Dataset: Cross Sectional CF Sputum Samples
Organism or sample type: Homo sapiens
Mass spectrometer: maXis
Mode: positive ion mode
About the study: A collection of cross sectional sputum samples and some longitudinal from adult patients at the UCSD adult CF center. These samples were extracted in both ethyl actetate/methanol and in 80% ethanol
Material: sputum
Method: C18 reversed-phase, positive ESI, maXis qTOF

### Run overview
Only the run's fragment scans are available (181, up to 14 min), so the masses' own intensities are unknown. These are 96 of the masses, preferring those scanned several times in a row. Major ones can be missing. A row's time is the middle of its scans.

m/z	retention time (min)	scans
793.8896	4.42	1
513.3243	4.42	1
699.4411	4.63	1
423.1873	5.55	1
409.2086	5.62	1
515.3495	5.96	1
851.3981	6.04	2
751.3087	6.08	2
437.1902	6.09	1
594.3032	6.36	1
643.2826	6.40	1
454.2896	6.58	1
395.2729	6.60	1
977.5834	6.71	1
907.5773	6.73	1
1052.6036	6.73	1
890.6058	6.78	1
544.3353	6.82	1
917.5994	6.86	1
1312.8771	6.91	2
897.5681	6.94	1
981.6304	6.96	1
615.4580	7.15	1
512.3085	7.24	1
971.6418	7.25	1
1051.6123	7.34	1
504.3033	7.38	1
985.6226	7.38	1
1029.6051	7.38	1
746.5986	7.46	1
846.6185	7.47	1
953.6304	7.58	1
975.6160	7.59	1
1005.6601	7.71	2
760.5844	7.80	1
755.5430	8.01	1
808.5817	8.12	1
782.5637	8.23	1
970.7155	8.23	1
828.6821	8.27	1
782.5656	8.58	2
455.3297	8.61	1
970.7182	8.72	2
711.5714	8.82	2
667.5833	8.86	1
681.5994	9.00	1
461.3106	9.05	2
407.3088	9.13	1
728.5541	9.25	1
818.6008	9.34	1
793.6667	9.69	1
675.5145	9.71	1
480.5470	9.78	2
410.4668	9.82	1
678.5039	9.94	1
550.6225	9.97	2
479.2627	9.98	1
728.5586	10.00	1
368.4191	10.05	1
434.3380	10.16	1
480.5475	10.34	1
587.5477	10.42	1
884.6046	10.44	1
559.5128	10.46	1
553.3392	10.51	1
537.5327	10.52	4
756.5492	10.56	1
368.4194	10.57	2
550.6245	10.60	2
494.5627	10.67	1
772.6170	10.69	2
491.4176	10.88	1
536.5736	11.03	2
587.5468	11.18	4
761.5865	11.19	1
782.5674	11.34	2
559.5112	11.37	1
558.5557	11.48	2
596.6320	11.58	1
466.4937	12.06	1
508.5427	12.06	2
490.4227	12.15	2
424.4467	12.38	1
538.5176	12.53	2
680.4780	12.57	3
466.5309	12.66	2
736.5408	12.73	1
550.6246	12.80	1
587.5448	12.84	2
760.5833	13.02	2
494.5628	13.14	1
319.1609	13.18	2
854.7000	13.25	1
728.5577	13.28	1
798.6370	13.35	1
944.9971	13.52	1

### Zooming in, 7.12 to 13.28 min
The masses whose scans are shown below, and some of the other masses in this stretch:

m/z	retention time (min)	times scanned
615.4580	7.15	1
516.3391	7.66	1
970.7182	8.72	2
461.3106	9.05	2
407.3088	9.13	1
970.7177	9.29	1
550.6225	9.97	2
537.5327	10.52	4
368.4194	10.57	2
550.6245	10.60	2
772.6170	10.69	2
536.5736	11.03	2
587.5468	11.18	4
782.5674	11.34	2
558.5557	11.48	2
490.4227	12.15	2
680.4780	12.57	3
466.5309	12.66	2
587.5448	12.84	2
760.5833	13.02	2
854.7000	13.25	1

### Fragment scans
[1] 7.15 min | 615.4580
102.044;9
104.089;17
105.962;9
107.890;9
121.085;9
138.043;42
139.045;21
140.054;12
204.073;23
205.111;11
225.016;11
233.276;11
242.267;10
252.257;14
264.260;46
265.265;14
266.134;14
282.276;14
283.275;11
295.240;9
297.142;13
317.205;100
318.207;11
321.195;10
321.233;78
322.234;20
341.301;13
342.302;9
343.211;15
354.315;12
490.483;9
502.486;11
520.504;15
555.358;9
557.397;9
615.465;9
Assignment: Tentative composition C36H64NaO6+. This spectrum alone may not be enough to confirm it. Much of the strong signal is not assigned to this ion.

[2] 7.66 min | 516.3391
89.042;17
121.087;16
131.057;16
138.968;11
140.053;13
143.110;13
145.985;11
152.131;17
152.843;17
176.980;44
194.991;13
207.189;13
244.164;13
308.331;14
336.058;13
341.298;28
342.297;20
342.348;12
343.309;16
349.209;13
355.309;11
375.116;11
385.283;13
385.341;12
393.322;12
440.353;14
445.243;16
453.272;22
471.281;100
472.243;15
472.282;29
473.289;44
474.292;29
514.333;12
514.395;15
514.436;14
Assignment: Losses from the precursor: C3H6 to 474.292, C2H7N to 471.281.

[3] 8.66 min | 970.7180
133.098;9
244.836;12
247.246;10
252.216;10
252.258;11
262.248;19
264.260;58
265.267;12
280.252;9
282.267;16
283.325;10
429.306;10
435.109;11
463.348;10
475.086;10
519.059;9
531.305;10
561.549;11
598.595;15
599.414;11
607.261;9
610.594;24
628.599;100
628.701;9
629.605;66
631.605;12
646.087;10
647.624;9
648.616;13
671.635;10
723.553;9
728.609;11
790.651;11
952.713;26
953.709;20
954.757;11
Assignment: Lipid Hex2Cer 42:3;O2 (C54H99NO13, [M+H]+); chains and positions are not fixed. Confidence 0.92.
Peak formulas, by exact mass:
- 598.595 C41H76NO+
- 599.414 C33H59O9+
- 610.594 C42H76NO+
- 629.605 C39H81O5+
- 631.605 C42H79O3+
- 648.616 C46H80O+•
- 671.635 C45H83O3+
- 790.651 C48H88NO7+
- 952.713 C54H98NO12+ (loss of H2O)
- 953.709 C54H99NO12+•

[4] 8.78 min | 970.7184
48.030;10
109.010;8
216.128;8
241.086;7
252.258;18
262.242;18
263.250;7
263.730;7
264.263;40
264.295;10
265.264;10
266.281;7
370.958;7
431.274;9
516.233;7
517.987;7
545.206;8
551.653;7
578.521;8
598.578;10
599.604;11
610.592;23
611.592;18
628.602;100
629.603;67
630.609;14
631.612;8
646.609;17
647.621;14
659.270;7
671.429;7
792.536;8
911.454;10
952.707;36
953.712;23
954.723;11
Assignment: Lipid Hex2Cer 42:3;O2 (C54H99NO13, [M+H]+); chains and positions are not fixed. Confidence 0.92.
Peak formulas, by exact mass:
- 241.086 C15H13O3+
- 431.274 C33H35+
- 598.578 C37H76NO4+
- 610.592 C42H76NO+
- 628.602 C42H78NO2+
- 629.603 C39H81O5+
- 646.609 C42H80NO3+
- 952.707 C54H98NO12+ (loss of H2O)
- 953.712 C54H99NO12+•

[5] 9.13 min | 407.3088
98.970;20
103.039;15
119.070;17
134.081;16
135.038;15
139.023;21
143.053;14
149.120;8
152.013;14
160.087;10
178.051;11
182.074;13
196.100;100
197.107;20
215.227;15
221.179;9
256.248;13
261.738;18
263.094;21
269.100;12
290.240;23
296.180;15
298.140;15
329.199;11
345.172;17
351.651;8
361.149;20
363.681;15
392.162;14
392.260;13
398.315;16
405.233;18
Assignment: Low-mass fragments fit 134.081 C5H12NO3+, 119.070 C5H11O3+, 103.039 C4H7O3+.

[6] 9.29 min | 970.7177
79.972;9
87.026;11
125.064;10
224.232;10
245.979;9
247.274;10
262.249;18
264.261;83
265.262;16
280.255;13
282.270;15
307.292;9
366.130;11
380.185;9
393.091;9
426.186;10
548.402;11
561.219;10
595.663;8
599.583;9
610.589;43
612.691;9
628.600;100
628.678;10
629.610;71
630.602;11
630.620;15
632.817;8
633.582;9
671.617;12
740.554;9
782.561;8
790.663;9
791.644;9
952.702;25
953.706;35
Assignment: Lipid Hex2Cer 42:3;O2 (C54H99NO13, [M+H]+); chains and positions are not fixed. Confidence 0.92.
Peak formulas, by exact mass:
- 380.185 C23H26NO4+
- 628.600 C42H78NO2+
- 628.678 C44H86N+
- 630.602 C38H80NO5+
- 630.620 C42H80NO2+
- 633.582 C41H77O4+
- 671.617 C41H83O6+
- 740.554 C38H78NO12+
- 782.561 C40H80NO13+
- 791.644 C48H87O8+
- 952.702 C54H98NO12+ (loss of H2O)

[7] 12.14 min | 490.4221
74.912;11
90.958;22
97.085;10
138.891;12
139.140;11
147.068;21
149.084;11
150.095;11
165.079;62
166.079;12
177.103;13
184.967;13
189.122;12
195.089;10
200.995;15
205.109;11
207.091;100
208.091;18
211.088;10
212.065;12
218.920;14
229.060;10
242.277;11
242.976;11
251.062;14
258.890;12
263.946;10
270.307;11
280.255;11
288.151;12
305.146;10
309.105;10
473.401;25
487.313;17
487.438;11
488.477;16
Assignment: Tentative composition C31H56NO3+. This scan alone may not settle the call. Much of the strong signal is not assigned to this ion.

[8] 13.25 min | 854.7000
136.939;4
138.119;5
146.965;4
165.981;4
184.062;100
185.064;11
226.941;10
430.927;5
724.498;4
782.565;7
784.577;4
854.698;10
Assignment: Tentative composition C50H97NO7P+. This scan alone may not settle the call.

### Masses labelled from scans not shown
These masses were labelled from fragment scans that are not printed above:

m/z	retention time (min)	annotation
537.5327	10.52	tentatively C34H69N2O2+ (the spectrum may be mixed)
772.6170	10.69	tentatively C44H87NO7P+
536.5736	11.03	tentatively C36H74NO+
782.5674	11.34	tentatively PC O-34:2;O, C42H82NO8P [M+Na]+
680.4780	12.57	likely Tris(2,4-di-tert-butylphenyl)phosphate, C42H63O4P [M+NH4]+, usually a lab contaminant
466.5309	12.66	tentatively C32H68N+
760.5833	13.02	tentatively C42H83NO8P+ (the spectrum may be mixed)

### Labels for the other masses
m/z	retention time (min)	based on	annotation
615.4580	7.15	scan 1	tentatively C36H64NaO6+ (the spectrum may be mixed)
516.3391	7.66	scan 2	not assigned
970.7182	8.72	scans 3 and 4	Hex2Cer 42:3;O2, C54H99NO13 [M+H]+
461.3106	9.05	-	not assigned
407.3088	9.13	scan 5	not assigned
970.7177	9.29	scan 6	Hex2Cer 42:3;O2, C54H99NO13 [M+H]+
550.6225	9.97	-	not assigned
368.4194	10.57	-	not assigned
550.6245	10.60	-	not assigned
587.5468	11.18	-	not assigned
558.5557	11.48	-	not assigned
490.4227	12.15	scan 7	tentatively C31H56NO3+ (the spectrum may be mixed)
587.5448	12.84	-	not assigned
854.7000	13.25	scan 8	tentatively C50H97NO7P+